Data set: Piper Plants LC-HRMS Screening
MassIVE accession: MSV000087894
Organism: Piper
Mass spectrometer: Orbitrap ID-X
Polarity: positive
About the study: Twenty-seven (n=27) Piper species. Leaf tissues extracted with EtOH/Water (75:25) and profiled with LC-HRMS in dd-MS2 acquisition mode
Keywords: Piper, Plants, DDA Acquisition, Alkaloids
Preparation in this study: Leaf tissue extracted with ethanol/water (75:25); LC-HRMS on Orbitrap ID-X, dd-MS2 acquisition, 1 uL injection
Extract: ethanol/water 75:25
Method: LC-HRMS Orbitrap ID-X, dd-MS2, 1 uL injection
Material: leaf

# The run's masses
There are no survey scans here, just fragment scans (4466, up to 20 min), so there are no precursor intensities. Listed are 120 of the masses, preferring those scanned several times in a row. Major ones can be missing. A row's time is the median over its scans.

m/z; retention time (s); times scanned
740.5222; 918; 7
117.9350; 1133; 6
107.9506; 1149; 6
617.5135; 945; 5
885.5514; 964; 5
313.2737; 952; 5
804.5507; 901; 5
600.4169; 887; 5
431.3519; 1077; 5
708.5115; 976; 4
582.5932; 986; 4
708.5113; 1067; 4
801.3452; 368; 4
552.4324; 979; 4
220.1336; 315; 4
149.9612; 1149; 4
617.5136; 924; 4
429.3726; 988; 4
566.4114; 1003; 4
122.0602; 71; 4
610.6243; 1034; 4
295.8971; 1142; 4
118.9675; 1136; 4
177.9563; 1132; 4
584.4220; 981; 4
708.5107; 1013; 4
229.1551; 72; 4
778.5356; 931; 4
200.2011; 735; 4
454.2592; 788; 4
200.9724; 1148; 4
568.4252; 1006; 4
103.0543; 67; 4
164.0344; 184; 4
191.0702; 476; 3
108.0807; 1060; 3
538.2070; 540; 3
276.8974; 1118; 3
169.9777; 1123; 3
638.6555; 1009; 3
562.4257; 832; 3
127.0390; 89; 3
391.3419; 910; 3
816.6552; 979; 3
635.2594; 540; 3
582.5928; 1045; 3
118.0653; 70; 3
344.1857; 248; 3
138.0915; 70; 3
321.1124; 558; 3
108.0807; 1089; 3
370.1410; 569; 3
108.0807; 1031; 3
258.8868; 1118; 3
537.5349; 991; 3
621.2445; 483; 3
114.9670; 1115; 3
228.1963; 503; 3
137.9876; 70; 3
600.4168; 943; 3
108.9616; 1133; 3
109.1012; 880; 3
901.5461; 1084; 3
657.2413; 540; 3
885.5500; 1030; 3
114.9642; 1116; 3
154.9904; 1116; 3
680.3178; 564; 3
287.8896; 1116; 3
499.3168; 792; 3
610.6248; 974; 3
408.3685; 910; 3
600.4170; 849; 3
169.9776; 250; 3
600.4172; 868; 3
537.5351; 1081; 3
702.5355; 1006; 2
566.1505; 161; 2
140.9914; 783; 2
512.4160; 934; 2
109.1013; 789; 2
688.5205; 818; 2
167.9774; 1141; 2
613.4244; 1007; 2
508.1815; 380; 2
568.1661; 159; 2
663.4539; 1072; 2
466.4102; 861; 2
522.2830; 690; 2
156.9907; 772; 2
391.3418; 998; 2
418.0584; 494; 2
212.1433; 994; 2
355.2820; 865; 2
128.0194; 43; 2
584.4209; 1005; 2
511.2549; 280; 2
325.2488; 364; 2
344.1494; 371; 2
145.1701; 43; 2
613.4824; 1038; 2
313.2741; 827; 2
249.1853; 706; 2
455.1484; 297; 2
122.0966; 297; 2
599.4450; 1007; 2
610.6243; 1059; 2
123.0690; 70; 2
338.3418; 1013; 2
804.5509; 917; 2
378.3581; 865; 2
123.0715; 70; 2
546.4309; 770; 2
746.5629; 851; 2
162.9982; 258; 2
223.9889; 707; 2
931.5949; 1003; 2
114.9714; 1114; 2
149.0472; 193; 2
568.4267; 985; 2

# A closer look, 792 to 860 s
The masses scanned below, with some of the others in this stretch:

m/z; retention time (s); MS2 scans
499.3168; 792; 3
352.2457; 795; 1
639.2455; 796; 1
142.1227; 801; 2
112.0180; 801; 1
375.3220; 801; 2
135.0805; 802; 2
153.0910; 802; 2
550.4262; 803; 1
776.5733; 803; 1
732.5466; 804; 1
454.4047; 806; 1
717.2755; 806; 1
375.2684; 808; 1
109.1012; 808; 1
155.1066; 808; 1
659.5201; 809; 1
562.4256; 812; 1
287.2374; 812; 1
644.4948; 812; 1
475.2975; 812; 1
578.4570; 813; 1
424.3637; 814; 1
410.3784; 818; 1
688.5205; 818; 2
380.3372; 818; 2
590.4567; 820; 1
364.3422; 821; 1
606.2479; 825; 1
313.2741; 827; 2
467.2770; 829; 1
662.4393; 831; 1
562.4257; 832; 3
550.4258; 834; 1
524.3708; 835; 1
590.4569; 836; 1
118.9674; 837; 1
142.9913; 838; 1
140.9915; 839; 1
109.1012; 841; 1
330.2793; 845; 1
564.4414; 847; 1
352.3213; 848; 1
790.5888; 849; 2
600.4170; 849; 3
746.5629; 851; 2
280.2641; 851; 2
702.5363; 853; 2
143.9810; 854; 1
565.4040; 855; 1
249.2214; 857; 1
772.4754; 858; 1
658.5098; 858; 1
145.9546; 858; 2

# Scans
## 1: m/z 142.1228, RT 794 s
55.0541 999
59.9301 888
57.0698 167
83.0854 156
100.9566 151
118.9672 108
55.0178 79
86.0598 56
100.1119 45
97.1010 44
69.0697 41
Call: The ion is C8H16NO+.
Assigned peaks:
55.0178 C3H3O+ (loss of C5H13N)
55.0541 C4H7+ (loss of C4H9NO)
57.0698 C4H9+ (loss of C4H7NO)
69.0697 C5H9+ (loss of C3H7NO)
83.0854 C6H11+ (loss of C2H5NO)
86.0598 C4H8NO+ (loss of C4H8)
97.1010 C7H13+ (loss of CH3NO)
100.1119 C6H14N+ (loss of C2H2O)

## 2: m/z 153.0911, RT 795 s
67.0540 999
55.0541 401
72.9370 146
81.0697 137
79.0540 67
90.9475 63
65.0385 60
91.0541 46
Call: The ion is C9H13O2+.
Assigned peaks:
55.0541 C4H7+ (loss of C5H6O2)
65.0385 C5H5+ (loss of C4H8O2)
67.0540 C5H7+ (loss of C4H6O2)
79.0540 C6H7+ (loss of C3H6O2)
81.0697 C6H9+ (loss of C3H4O2)
91.0541 C7H7+ (loss of C2H6O2)

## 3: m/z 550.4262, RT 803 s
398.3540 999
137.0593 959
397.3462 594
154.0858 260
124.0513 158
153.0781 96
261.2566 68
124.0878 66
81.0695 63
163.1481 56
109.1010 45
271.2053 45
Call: Formula only (level 4): ion C36H56NO3+; adduct uncertain.
Assigned peaks:
81.0695 C6H9+
109.1010 C8H13+
124.0513 C7H8O2+•
137.0593 C8H9O2+
154.0858 C8H12NO2+
163.1481 C12H19+
261.2566 C19H33+
271.2053 C19H27O+
397.3462 C28H45O+
398.3540 C28H46O+•

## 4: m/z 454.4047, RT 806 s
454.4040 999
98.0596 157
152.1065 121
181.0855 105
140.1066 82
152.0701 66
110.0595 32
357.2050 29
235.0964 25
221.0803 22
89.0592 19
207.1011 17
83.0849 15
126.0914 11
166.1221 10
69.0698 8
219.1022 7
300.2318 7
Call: Low-mass fragments fit 140.1066 C8H14NO+, 126.0914 C7H12NO+, 89.0592 C4H9O2+, 83.0849 C6H11+, 69.0698 C5H9+.

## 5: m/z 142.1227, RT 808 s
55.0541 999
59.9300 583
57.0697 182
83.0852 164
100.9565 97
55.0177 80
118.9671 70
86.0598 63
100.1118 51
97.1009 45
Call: The ion is C8H16NO+.
Assigned peaks:
55.0177 C3H3O+ (loss of C5H13N)
55.0541 C4H7+ (loss of C4H9NO)
57.0697 C4H9+ (loss of C4H7NO)
83.0852 C6H11+ (loss of C2H5NO)
86.0598 C4H8NO+ (loss of C4H8)
97.1009 C7H13+ (loss of CH3NO)
100.1118 C6H14N+ (loss of C2H2O)

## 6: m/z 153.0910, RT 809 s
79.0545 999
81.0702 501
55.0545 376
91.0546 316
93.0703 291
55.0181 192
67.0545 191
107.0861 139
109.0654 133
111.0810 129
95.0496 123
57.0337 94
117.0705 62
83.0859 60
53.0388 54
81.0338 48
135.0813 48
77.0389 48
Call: C9H13O2+; most likely C9H12O2 as [M+H]+. No structure assigned.
Assigned peaks:
53.0388 C4H5+
55.0181 C3H3O+ (loss of C6H10O)
55.0545 C4H7+ (loss of C5H6O2)
57.0337 C3H5O+ (loss of C6H8O)
67.0545 C5H7+ (loss of C4H6O2)
77.0389 C6H5+ (loss of C3H8O2)
79.0545 C6H7+ (loss of C3H6O2)
81.0338 C5H5O+ (loss of C4H8O)
81.0702 C6H9+ (loss of C3H4O2)
83.0859 C6H11+ (loss of C3H2O2)
91.0546 C7H7+ (loss of C2H6O2)
93.0703 C7H9+ (loss of C2H4O2)
95.0496 C6H7O+ (loss of C3H6O)
107.0861 C8H11+ (loss of CH2O2)
109.0654 C7H9O+ (loss of C2H4O)
111.0810 C7H11O+ (loss of C2H2O)
117.0705 C9H9+ (loss of 2 H2O)

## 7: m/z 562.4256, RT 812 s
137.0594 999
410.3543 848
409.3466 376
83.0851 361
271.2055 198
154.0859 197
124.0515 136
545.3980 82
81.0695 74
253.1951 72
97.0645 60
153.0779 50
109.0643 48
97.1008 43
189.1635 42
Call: The ion is C37H56NO3+.
Assigned peaks:
81.0695 C6H9+
83.0851 C6H11+
97.0645 C6H9O+
97.1008 C7H13+
109.0643 C7H9O+
124.0515 C7H8O2+•
137.0594 C8H9O2+
154.0859 C8H12NO2+
189.1635 C14H21+
253.1951 C19H25+
271.2055 C19H27O+
409.3466 C29H45O+
410.3543 C29H46O+•
545.3980 C37H53O3+ (loss of NH3)

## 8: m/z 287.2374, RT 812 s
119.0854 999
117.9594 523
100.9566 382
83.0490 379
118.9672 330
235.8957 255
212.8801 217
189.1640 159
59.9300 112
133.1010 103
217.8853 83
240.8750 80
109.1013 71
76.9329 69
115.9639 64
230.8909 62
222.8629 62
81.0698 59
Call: Best ion formula, uncertain: C20H31O+. Some main peaks are unassigned, so the spectrum may be mixed.

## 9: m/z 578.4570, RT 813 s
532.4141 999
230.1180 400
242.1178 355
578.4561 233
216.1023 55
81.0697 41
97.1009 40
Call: Neutral losses: C2H6O to 532.4141. Ranked ion formulas (unconfirmed): C38H60NO3+, score 0.86; C31H65NO6P+, score 0.09. If C38H60NO3+: assigned product ions: 532.4141 C36H54NO2+, 242.1178 C15H16NO2+, 230.1180 C14H16NO2+, 216.1023 C13H14NO2+, 97.1009 C7H13+, 81.0697 C6H9+.

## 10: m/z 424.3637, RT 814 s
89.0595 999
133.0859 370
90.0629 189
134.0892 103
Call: [M+NH4]+ of C22H46O6; probably Laureth-5, CCCCCCCCCCCCOCCOCCOCCOCCOCCO or a near isomer.
Possible structures for C22H46O6 [M+NH4]+ (probability):
Laureth-5, CCCCCCCCCCCCOCCOCCOCCOCCOCCO 0.43
other 0.57

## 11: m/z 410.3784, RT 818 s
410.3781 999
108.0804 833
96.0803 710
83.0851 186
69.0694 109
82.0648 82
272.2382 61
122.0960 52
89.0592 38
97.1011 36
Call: Best ion formula, uncertain: C29H48N+.
Assigned peaks:
69.0694 C5H9+
82.0648 C5H8N+
83.0851 C6H11+
96.0803 C6H10N+
97.1011 C7H13+
108.0804 C7H10N+
122.0960 C8H12N+
410.3781 C29H48N+ (precursor)

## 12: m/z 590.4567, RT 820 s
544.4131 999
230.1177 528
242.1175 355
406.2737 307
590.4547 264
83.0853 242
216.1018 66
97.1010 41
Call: Neutral losses: C2H6O to 544.4131. Ranked ion formulas (unconfirmed): C39H60NO3+, score 0.72. If C39H60NO3+: assigned product ions: 544.4131 C37H54NO2+, 406.2737 C27H36NO2+, 242.1175 C15H16NO2+, 230.1177 C14H16NO2+, 216.1018 C13H14NO2+, 97.1010 C7H13+, 83.0853 C6H11+.

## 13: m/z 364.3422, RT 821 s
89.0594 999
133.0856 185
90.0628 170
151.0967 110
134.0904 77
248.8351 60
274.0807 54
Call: C20H46NO4+; most likely C20H42O4 as [M+NH4]+. No structure assigned.
Possible structures for C20H42O4 [M+NH4]+ (probability):
2-[2-(2-tetradecoxyethoxy)ethoxy]ethanol, CCCCCCCCCCCCCCOCCOCCOCCO 0.52
other 0.48
Assigned peaks:
151.0967 C6H15O4+

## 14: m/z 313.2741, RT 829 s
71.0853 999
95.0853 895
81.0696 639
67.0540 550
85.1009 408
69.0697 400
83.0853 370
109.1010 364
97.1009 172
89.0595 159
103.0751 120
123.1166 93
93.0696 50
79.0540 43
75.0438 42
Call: The ion is C19H37O3+.
Assigned peaks:
67.0540 C5H7+
69.0697 C5H9+
71.0853 C5H11+
75.0438 C3H7O2+
79.0540 C6H7+
81.0696 C6H9+
83.0853 C6H11+
85.1009 C6H13+
93.0696 C7H9+
95.0853 C7H11+
97.1009 C7H13+
103.0751 C5H11O2+
109.1010 C8H13+
123.1166 C9H15+

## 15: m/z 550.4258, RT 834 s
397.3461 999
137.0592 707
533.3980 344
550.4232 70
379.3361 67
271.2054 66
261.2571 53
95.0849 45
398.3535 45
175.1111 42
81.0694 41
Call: Best ion formula, uncertain: C36H56NO3+.
Assigned peaks:
81.0694 C6H9+
95.0849 C7H11+
137.0592 C8H9O2+
175.1111 C12H15O+
261.2571 C19H33+
271.2054 C19H27O+
379.3361 C28H43+
397.3461 C28H45O+
533.3980 C36H53O3+ (loss of NH3)
550.4232 C36H56NO3+ (precursor)

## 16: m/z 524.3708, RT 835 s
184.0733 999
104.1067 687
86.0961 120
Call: Level 3: LPC 18:0 | C26H54NO7P | [M+H]+. Branching and the place of the chain on the backbone are not determined.
Assigned peaks:
86.0961 C5H12N+
104.1067 C5H14NO+
184.0733 C5H15NO4P+

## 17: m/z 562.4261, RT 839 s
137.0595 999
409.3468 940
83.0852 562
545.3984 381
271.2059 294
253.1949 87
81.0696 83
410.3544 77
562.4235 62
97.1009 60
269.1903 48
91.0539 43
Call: The ion is C37H56NO3+.
Assigned peaks:
81.0696 C6H9+
83.0852 C6H11+
91.0539 C7H7+
97.1009 C7H13+
137.0595 C8H9O2+
253.1949 C19H25+
269.1903 C19H25O+
271.2059 C19H27O+
409.3468 C29H45O+
545.3984 C37H53O3+ (loss of NH3)
562.4235 C37H56NO3+ (precursor)

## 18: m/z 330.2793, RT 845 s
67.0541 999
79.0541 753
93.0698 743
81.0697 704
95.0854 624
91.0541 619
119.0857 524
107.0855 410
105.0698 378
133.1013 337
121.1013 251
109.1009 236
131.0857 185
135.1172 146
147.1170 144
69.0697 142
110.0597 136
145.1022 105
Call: The ion is C22H36NO+.
Assigned peaks:
67.0541 C5H7+
69.0697 C5H9+
79.0541 C6H7+
81.0697 C6H9+
91.0541 C7H7+
93.0698 C7H9+
95.0854 C7H11+
105.0698 C8H9+
107.0855 C8H11+
109.1009 C8H13+
110.0597 C6H8NO+
119.0857 C9H11+
121.1013 C9H13+
131.0857 C10H11+
133.1013 C10H13+
135.1172 C10H15+
147.1170 C11H15+

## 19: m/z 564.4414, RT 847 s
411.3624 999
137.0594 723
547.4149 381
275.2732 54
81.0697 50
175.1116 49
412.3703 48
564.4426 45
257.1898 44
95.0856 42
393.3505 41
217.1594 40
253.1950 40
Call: Best ion formula, uncertain: C37H58NO3+.
Assigned peaks:
81.0697 C6H9+
95.0856 C7H11+
137.0594 C8H9O2+
175.1116 C12H15O+
217.1594 C15H21O+
253.1950 C19H25+
257.1898 C18H25O+
275.2732 C20H35+
393.3505 C29H45+
411.3624 C29H47O+
547.4149 C37H55O3+ (loss of NH3)
564.4426 C37H58NO3+ (precursor)

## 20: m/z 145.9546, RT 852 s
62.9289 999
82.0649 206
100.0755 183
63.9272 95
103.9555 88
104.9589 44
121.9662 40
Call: Not annotated.

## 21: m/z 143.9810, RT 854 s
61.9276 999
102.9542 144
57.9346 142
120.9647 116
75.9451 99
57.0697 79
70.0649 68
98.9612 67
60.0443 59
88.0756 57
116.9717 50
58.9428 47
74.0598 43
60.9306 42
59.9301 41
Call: Reads as inorganic or metal-containing ion.

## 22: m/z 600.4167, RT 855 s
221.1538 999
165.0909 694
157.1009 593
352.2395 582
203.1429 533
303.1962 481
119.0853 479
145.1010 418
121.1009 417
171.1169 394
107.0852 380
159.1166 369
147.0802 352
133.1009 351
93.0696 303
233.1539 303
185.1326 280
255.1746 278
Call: Low-mass fragments fit 171.1169 C13H15+, 159.1166 C12H15+, 157.1009 C12H13+, 145.1010 C11H13+, 133.1009 C10H13+, 121.1009 C9H13+, 119.0853 C9H11+, 107.0852 C8H11+, 93.0696 C7H9+. Ranked ion formulas (unconfirmed): C36H59NO4P+, score 0.08.

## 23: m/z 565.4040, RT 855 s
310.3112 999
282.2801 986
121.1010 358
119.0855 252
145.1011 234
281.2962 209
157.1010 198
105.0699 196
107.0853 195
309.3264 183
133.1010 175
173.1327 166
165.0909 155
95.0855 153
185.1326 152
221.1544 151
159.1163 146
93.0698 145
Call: C40H53O2+; most likely C40H52O2 as [M+H]+. No structure assigned. This scan alone may not settle the call.
Possible structures for C40H52O2 [M+H]+ (probability):
Alloxanthin, CC(C#CC1=C(C)CC(O)CC1(C)C)=CC=CC(C)=CC=CC=C(C)C=CC=C(C)C#CC1=C(C)CC(O)CC1(C)C 0.11
other 0.89
Assigned peaks:
93.0698 C7H9+
95.0855 C7H11+
105.0699 C8H9+
107.0853 C8H11+
119.0855 C9H11+
121.1010 C9H13+
133.1010 C10H13+
145.1011 C11H13+
157.1010 C12H13+
159.1163 C12H15+
165.0909 C10H13O2+
173.1327 C13H17+
185.1326 C14H17+

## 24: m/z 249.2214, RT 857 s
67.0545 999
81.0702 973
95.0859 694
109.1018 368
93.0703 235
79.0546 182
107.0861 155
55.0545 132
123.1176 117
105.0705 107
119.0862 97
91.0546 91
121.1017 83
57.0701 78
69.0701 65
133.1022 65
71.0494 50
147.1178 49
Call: The ion is C17H29O+.
Assigned peaks:
55.0545 C4H7+
57.0701 C4H9+
67.0545 C5H7+
69.0701 C5H9+
71.0494 C4H7O+
79.0546 C6H7+
81.0702 C6H9+
91.0546 C7H7+
93.0703 C7H9+
95.0859 C7H11+
105.0705 C8H9+
107.0861 C8H11+
109.1018 C8H13+
119.0862 C9H11+
121.1017 C9H13+
123.1176 C9H15+

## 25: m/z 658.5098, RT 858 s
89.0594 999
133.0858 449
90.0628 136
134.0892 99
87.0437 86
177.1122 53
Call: C33H72NO11+; most likely C33H68O11 as [M+NH4]+. No structure assigned.
Possible structures for C33H68O11 [M+NH4]+ (probability):
CCCCCCCCCCCC(C)OCCOCCOCCOCCOCCOCCOCCOCCOCCOCCO 0.21
C13-Alcohol-10-ethoxylate, CCCCCCCCCCCCCOCCOCCOCCOCCOCCOCCOCCOCCOCCOCCO 0.17
other 0.62
Assigned peaks:
87.0437 C4H7O2+
89.0594 C4H9O2+
133.0858 C6H13O3+
177.1122 C8H17O4+

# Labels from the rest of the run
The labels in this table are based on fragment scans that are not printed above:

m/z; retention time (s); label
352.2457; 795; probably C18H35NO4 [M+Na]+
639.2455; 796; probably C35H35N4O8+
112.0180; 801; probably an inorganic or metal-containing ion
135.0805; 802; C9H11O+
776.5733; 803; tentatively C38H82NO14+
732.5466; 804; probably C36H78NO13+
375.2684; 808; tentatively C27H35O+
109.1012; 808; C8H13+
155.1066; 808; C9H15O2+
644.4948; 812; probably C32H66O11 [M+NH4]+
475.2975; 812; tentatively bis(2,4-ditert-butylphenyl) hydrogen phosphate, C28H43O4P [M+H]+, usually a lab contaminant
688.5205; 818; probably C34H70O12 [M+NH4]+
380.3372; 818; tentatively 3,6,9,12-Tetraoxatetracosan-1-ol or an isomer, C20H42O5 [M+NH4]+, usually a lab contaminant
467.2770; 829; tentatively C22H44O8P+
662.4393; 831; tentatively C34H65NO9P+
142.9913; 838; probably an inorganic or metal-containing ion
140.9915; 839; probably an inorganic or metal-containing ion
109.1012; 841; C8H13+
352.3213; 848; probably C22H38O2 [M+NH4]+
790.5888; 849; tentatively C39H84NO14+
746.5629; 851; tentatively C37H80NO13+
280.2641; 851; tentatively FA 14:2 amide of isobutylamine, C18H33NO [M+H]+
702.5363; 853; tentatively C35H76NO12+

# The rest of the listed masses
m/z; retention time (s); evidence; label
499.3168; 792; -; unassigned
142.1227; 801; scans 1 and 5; C8H16NO+
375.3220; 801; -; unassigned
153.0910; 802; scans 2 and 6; probably C9H12O2 [M+H]+
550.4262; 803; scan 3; C36H56NO3+
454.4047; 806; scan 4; unassigned
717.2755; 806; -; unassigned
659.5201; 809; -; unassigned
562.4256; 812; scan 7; C37H56NO3+
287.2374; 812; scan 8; tentatively C20H31O+ (the spectrum may be mixed)
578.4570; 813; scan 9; unassigned
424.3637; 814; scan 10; likely Laureth-5 or an isomer, C22H46O6 [M+NH4]+, usually a lab contaminant
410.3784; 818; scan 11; tentatively C29H48N+
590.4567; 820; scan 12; unassigned
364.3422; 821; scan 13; probably C20H42O4 [M+NH4]+
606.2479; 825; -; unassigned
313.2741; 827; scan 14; C19H37O3+
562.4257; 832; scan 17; C37H56NO3+
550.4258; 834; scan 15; tentatively C36H56NO3+
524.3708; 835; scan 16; LPC 18:0, C26H54NO7P [M+H]+
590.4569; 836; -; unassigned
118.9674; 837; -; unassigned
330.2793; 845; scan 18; C22H36NO+
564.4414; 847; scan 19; tentatively C37H58NO3+
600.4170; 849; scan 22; unassigned
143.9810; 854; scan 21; probably an inorganic or metal-containing ion
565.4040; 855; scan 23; probably C40H52O2 [M+H]+
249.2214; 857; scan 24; C17H29O+
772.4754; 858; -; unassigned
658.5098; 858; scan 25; probably C33H68O11 [M+NH4]+
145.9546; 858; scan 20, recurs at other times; unassigned (perhaps background, or a peak's tail)